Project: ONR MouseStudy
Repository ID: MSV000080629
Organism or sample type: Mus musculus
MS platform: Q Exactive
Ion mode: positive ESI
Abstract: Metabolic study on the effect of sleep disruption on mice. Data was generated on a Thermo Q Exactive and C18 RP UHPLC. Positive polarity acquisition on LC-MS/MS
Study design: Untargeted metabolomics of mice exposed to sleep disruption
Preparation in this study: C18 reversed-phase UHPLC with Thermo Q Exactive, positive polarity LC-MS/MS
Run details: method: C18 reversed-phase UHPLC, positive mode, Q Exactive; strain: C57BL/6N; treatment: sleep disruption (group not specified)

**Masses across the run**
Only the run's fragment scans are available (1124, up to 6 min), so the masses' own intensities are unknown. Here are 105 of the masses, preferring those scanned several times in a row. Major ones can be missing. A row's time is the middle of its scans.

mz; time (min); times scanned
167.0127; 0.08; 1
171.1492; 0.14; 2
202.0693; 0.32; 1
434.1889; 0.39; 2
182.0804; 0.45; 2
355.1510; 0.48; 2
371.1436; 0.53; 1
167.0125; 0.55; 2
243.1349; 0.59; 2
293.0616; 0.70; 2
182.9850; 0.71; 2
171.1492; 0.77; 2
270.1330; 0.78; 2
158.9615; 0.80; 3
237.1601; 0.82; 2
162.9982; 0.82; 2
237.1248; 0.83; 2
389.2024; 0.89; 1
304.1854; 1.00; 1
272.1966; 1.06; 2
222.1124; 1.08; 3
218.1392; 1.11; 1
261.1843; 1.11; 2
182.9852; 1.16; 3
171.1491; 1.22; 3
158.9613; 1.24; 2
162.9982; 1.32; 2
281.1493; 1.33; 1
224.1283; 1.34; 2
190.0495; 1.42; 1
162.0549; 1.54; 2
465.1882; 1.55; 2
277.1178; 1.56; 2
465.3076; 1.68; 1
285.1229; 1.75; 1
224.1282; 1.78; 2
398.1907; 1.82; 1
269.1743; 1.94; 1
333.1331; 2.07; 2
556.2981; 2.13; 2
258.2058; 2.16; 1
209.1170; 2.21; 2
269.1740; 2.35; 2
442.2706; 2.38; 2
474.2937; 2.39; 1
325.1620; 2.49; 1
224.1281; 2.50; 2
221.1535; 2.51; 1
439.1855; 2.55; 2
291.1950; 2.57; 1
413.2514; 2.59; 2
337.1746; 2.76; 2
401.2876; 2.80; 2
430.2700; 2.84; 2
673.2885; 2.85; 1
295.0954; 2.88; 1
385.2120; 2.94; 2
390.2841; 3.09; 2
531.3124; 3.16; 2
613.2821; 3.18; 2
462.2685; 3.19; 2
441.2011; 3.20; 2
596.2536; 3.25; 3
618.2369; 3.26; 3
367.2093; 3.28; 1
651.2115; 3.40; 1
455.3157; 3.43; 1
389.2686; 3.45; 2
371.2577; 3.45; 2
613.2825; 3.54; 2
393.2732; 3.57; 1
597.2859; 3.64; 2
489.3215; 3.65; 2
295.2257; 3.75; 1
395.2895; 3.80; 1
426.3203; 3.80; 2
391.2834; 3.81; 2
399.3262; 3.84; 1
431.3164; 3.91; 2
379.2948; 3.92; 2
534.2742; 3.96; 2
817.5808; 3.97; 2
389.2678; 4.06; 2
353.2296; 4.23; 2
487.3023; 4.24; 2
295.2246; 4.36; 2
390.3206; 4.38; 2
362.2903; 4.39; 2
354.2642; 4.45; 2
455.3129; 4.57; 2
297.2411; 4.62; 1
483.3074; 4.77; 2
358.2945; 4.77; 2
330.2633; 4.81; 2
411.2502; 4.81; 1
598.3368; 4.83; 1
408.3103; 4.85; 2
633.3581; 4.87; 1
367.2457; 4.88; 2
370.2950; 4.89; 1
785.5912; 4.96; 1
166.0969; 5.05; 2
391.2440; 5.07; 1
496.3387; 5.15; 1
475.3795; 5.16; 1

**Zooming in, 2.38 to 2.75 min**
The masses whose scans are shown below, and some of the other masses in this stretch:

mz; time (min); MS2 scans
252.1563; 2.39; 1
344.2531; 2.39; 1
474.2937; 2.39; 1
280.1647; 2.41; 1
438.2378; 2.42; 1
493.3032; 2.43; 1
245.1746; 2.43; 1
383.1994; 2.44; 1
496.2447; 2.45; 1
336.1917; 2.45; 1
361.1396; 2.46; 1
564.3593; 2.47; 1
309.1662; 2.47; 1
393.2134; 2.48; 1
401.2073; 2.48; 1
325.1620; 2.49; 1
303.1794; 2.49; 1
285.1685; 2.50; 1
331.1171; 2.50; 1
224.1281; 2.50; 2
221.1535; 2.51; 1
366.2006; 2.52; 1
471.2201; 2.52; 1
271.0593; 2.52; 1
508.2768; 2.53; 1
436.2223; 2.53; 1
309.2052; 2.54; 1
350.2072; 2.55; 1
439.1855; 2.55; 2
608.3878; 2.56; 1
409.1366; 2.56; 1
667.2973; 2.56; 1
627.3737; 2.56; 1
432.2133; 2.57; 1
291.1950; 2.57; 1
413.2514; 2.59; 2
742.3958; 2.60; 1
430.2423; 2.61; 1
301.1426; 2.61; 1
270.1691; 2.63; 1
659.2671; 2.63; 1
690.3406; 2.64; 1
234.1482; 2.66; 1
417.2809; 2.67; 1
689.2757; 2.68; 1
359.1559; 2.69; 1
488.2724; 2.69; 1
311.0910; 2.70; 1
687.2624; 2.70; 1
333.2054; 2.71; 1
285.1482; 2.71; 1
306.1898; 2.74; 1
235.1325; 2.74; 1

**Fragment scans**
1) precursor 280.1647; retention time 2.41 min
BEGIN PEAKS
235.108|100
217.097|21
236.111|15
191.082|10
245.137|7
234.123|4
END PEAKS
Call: Mass differences fit C2H7N to 235.108. Fragment formulas: 235.108 C12H15N2O3+, 234.123 C12H16N3O2+, 217.097 C12H13N2O2+, 191.082 C10H11N2O2+. Tentative composition C14H22N3O3+.

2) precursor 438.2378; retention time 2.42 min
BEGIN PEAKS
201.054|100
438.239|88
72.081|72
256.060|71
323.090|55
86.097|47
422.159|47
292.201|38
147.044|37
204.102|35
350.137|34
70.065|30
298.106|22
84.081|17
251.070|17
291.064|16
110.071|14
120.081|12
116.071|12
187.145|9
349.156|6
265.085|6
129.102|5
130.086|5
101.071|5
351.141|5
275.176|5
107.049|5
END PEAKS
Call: Likely formula C25H31N3O4 ([M+H]+, ion C25H32N3O4+). This scan alone may not settle the call.
Chance of each structure for C25H31N3O4 [M+H]+:
Lunarine, O=C1CCC23C=CC(=O)NCCCCNCCCNC(=O)C=Cc4ccc(c2c4)OC3C1 (0.17)
Dicoumaroyl Spermidine, O=C(C=Cc1ccc(O)cc1)NCCCCNCCCNC(=O)C=Cc1ccc(O)cc1 (0.13)
O=C1CCC23C=CC(=O)NCCCNCCCCNC(=O)C=Cc4ccc(c2c4)OC3C1 (0.03)
other (0.67)

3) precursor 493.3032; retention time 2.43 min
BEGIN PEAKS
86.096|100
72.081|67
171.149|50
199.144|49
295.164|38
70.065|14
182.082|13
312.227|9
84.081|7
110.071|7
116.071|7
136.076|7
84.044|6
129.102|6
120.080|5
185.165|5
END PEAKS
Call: Fragments: 295.164 C15H23N2O4+, 199.144 C10H19N2O2+, 171.149 C9H19N2O+, 86.096 C5H12N+, 72.081 C4H10N+, 70.065 C4H8N+. Likely formula C25H40N4O6 ([M+H]+, ion C25H41N4O6+). Class: Polypeptides.
Chance of each structure for C25H40N4O6 [M+H]+:
CCC(C)C(NC(=O)C(NC(=O)C(N)C(C)C)C(C)C)C(=O)NC(Cc1ccc(O)cc1)C(=O)O (in silico) (0.13)
CC(C)CC(NC(=O)C(NC(=O)C(N)C(C)C)C(C)C)C(=O)NC(Cc1ccc(O)cc1)C(=O)O (in silico) (0.04)
other (0.83)

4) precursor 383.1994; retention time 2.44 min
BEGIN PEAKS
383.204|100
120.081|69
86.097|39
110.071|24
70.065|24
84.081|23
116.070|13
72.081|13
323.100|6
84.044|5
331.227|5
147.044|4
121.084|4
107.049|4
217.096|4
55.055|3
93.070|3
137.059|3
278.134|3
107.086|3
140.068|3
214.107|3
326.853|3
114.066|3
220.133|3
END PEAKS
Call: By mass alone: 120.081 C8H10N+, 116.070 C5H10NO2+, 86.097 C5H12N+, 84.081 C5H10N+, 70.065 C4H8N+. Commonly read as 120.081 (phenylalanine immonium), 86.097 (leucine or isoleucine immonium), 84.081 (lysine or pipecolate immonium), though other structures fit.

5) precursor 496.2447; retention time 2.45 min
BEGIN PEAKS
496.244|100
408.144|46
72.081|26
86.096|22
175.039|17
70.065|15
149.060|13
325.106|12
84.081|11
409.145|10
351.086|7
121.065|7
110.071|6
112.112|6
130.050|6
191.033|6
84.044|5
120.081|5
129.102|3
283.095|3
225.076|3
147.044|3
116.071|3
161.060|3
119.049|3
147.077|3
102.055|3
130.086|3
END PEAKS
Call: Assigned product ions: 408.144 C23H22NO6+, 175.039 C10H7O3+, 149.060 C9H9O2+, 86.096 C5H12N+, 72.081 C4H10N+, 70.065 C4H8N+. Tentative composition C27H34N3O6+.
Chance of each structure for C27H33N3O6 [M+H]+:
COc1c2ccc(c1OC)Oc1cc(ccc1O)C=CC(=O)NCCCNCCCCNC(=O)C=C2 (0.09)
COc1cc2cc(OC)c1C=CC(=O)NCCCCNCCCNC(=O)C=Cc1ccc(O)c(c1)O2 (0.05)
COc1cc2ccc1Oc1cc(cc(OC)c1O)C=CC(=O)NCCCCNCCCNC(=O)C=C2 (in silico) (0.04)
other (0.82)

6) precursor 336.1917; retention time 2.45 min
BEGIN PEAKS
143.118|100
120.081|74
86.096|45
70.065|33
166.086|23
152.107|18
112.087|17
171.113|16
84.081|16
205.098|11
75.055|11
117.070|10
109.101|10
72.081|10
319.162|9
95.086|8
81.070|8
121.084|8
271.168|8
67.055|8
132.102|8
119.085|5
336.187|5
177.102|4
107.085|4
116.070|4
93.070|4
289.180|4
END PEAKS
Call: [M+H]+ of C17H25N3O4; a weak lead is Gly-Leu-Phe, CC(C)CC(NC(=O)CN)C(=O)NC(Cc1ccccc1)C(=O)O or something close to it.
Chance of each structure for C17H25N3O4 [M+H]+:
Gly-Leu-Phe, CC(C)CC(NC(=O)CN)C(=O)NC(Cc1ccccc1)C(=O)O (0.28)
Gly-Phe-Leu, CC(C)CC(NC(=O)C(Cc1ccccc1)NC(=O)CN)C(=O)O (0.05)
Gly-Phe-Ile, CCC(C)C(NC(=O)C(Cc1ccccc1)NC(=O)CN)C(=O)O (0.05)
Gly-Ile-Phe, CCC(C)C(NC(=O)CN)C(=O)NC(Cc1ccccc1)C(=O)O (0.05)
other (0.57)

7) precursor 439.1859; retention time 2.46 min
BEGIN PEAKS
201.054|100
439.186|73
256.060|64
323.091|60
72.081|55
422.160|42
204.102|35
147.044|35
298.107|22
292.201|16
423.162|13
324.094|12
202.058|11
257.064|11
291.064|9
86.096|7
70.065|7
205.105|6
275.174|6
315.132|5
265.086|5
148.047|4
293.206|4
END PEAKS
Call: Mass differences fit NH3 to 422.160. Assigned ions: 256.060 C14H10NO4+, 201.054 C12H9O3+. Likely formula C24H26N2O6 ([M+H]+, ion C24H27N2O6+).

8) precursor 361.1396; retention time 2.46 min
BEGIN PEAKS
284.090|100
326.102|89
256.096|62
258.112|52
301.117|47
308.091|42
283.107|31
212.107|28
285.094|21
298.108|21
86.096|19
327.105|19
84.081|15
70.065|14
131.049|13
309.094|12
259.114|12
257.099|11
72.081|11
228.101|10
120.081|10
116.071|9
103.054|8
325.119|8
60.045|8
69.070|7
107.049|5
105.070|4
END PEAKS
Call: Mass differences fit H2O + NH3 to 326.102, C2H4O2 to 301.117. Tentative composition C18H21N2O6+. This spectrum alone may not be enough to confirm it.

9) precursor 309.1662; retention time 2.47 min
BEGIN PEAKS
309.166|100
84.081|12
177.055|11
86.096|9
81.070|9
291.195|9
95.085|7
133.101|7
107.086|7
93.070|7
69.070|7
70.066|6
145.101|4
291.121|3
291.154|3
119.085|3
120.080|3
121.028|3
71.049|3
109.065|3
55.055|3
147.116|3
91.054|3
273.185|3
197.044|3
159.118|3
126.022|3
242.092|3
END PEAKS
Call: By mass alone: 133.101 C10H13+, 95.085 C7H11+, 86.096 C5H12N+, 84.081 C5H10N+, 81.070 C6H9+. Commonly read as 86.096 (leucine or isoleucine immonium), 84.081 (lysine or pipecolate immonium), though other structures fit.

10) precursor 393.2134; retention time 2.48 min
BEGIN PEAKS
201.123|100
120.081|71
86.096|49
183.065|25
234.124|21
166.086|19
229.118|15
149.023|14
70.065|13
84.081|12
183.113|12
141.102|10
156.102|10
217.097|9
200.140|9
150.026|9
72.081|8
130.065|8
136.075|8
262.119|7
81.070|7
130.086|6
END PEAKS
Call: Assigned ions: 201.123 C9H17N2O3+, 120.081 C8H10N+. [M+H]+ of C19H28N4O5; a weak lead is Asn-Ile-Phe, CCC(C)C(NC(=O)C(N)CC(N)=O)C(=O)NC(Cc1ccccc1)C(=O)O or something close to it. Class: Polypeptides.

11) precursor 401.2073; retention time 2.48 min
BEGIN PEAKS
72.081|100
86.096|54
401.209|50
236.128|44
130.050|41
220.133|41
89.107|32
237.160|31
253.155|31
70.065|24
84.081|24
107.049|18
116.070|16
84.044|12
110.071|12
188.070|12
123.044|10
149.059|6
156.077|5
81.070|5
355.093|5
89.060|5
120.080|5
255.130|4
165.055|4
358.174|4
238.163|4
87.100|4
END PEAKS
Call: Likely formula C22H28N2O5 ([M+H]+, ion C22H29N2O5+). This scan alone may not settle the call.
Chance of each structure for C22H28N2O5 [M+H]+:
O=C(CCc1ccc(O)cc1)NCCCCNC(=O)CCc1ccc(O)c(O)c1 (in silico) (0.18)
other (0.82)

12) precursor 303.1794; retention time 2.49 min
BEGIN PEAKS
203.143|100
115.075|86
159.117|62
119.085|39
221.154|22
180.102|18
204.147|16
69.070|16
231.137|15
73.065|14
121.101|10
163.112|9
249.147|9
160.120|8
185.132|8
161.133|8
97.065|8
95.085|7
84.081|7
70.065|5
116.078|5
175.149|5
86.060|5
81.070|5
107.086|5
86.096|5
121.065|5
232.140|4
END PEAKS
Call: Peaks explained: 203.143 C14H19O+, 159.117 C12H15+, 115.075 C6H11O2+. Likely formula C15H26O6 ([M+H]+, ion C15H27O6+).

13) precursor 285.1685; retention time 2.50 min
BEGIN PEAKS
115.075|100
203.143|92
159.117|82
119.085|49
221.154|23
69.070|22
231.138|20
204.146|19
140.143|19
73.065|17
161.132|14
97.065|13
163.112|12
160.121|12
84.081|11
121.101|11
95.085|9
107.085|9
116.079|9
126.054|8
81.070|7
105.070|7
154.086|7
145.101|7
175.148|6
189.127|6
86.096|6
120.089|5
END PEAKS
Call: Comes out with scan 12, and together they fit one molecule, C15H26O6, as [M+H]+ there and [M+H-H2O]+ here. Without that clue: Mass differences fit 3 H2O to 231.138, CH2O2 + H2O to 221.154. By mass alone: 161.132 C12H17+, 159.117 C12H15+, 140.143 C9H18N+, 119.085 C9H11+, 69.070 C5H9+.

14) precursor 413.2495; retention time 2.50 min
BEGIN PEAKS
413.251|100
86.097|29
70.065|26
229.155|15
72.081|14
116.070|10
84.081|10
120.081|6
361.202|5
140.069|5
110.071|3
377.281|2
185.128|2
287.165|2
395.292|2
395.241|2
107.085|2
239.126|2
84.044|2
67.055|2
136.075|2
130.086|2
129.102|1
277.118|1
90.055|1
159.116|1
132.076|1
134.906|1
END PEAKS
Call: By mass alone: 116.070 C5H10NO2+, 86.097 C5H12N+, 84.081 C5H10N+, 72.081 C4H10N+, 70.065 C4H8N+. Commonly read as 86.097 (leucine or isoleucine immonium), 84.081 (lysine or pipecolate immonium), 70.065 (proline immonium), though other structures fit.

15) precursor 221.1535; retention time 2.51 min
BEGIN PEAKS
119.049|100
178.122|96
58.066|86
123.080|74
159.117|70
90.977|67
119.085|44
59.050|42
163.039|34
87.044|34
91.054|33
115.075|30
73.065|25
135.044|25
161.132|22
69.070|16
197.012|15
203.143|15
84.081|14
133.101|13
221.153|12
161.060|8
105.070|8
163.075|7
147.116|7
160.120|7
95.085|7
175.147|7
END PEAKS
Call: Mass differences fit H2O to 203.143, C2H4O2 to 161.132. By mass alone: 159.117 C12H15+, 119.085 C9H11+, 87.044 C4H7O2+, 59.050 C3H7O+, 58.066 C3H8N+.

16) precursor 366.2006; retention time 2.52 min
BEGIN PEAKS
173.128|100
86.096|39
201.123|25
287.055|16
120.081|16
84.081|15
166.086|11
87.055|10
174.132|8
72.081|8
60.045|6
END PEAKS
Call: Likely formula C18H27N3O5 ([M+H]+, ion C18H28N3O5+). Class: Polypeptides.
Chance of each structure for C18H27N3O5 [M+H]+:
Ser-Ile-Phe, CCC(C)C(NC(=O)C(N)CO)C(=O)NC(Cc1ccccc1)C(=O)O (0.23)
Ser-Leu-Phe, CC(C)CC(NC(=O)C(N)CO)C(=O)NC(Cc1ccccc1)C(=O)O (0.13)
other (0.64)

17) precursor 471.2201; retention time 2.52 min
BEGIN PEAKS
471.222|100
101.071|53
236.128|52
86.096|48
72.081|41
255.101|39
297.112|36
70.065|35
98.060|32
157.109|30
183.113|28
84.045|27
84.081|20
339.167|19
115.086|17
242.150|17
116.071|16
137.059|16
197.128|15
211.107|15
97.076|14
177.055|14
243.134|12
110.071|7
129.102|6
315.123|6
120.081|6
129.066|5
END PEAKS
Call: By mass alone: 101.071 C4H9N2O+, 86.096 C5H12N+, 84.045 C4H6NO+, 72.081 C4H10N+, 70.065 C4H8N+. Commonly read as 86.096 (leucine or isoleucine immonium), 84.045 (glutamate or glutamine fragment), 70.065 (proline immonium), though other structures fit.

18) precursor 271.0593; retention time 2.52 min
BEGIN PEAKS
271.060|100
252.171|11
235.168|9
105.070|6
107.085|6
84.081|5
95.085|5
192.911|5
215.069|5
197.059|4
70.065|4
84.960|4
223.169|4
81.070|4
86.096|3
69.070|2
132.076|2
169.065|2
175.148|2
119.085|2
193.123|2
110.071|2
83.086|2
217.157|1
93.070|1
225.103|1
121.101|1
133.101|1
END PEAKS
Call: Mass differences fit C2H2O3 to 197.059. By mass alone: 105.070 C8H9+, 86.096 C5H12N+, 84.081 C5H10N+, 81.070 C6H9+, 70.065 C4H8N+. Commonly read as 86.096 (leucine or isoleucine immonium), 84.081 (lysine or pipecolate immonium), 70.065 (proline immonium), though other structures fit.

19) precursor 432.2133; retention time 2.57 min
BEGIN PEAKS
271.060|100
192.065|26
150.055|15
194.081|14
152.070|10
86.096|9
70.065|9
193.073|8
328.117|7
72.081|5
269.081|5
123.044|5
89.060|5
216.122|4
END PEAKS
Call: By mass alone: 89.060 C4H9O2+, 86.096 C5H12N+, 72.081 C4H10N+, 70.065 C4H8N+. Ranked ion formulas (unconfirmed): C22H30N3O6+ 0.14.

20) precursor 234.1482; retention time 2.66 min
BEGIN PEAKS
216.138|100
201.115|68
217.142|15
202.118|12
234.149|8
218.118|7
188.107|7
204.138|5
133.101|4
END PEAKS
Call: The ion is C14H20NO2+. Class: Indoles and derivatives.

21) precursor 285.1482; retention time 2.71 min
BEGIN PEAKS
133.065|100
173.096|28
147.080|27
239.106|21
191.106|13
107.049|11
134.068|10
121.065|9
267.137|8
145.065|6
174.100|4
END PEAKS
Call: The ion is C18H21O3+.

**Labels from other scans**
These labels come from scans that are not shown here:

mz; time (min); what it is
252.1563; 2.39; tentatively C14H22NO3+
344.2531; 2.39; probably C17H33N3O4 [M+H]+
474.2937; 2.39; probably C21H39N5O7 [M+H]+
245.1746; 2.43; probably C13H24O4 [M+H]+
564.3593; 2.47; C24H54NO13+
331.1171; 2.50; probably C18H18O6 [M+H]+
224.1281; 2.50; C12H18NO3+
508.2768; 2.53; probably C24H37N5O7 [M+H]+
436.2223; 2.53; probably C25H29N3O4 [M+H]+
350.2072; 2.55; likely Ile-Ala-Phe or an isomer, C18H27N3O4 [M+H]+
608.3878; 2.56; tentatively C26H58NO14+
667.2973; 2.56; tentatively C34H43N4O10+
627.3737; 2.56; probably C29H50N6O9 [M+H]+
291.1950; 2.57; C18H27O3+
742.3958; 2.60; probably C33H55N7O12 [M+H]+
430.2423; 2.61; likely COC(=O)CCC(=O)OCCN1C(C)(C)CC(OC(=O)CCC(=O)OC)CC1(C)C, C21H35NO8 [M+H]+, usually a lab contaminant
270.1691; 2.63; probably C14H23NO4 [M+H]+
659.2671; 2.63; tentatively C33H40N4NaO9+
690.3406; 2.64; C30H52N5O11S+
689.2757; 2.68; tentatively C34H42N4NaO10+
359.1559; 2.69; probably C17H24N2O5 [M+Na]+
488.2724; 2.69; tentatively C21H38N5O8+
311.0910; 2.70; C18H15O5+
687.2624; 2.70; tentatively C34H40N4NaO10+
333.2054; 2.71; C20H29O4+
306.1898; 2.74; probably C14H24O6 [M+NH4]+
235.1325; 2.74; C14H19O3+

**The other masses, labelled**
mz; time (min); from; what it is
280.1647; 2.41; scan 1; tentatively C14H22N3O3+
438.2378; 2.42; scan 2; probably C25H31N3O4 [M+H]+
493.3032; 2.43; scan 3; probably C25H40N4O6 [M+H]+
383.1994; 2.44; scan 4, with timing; probably [M+H-H2O]+ of the molecule that gives 401.2073 (C22H28N2O5)
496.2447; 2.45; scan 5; tentatively C27H34N3O6+
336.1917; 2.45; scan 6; tentatively Gly-Leu-Phe or an isomer, C17H25N3O4 [M+H]+
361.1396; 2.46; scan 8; tentatively C18H21N2O6+
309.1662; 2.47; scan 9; not assigned
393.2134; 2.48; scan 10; tentatively Asn-Ile-Phe or an isomer, C19H28N4O5 [M+H]+
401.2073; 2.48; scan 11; probably C22H28N2O5 [M+H]+
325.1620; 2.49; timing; probably [M+Na]+ of the molecule that gives 303.1794 (C15H26O6)
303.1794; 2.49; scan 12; probably C15H26O6 [M+H]+
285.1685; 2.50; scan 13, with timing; probably [M+H-H2O]+ of the molecule that gives 303.1794 (C15H26O6)
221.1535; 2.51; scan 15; not assigned
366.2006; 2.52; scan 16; probably C18H27N3O5 [M+H]+
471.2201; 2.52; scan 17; not assigned
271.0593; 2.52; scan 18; not assigned
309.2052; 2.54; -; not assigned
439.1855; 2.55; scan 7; probably C24H26N2O6 [M+H]+
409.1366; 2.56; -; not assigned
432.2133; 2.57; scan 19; not assigned
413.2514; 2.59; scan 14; not assigned
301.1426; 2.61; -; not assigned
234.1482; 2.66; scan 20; C14H20NO2+
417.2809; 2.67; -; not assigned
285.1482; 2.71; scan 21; C18H21O3+

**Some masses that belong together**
- At 2.48 min, 2 masses probably come from one molecule, C22H28N2O5: 401.2073 [M+H]+ and 383.1994 [M+H-H2O]+.
- At 2.49 min, 3 masses probably come from one molecule, C15H26O6: 303.1794 [M+H]+, 325.1620 [M+Na]+ and 285.1685 [M+H-H2O]+.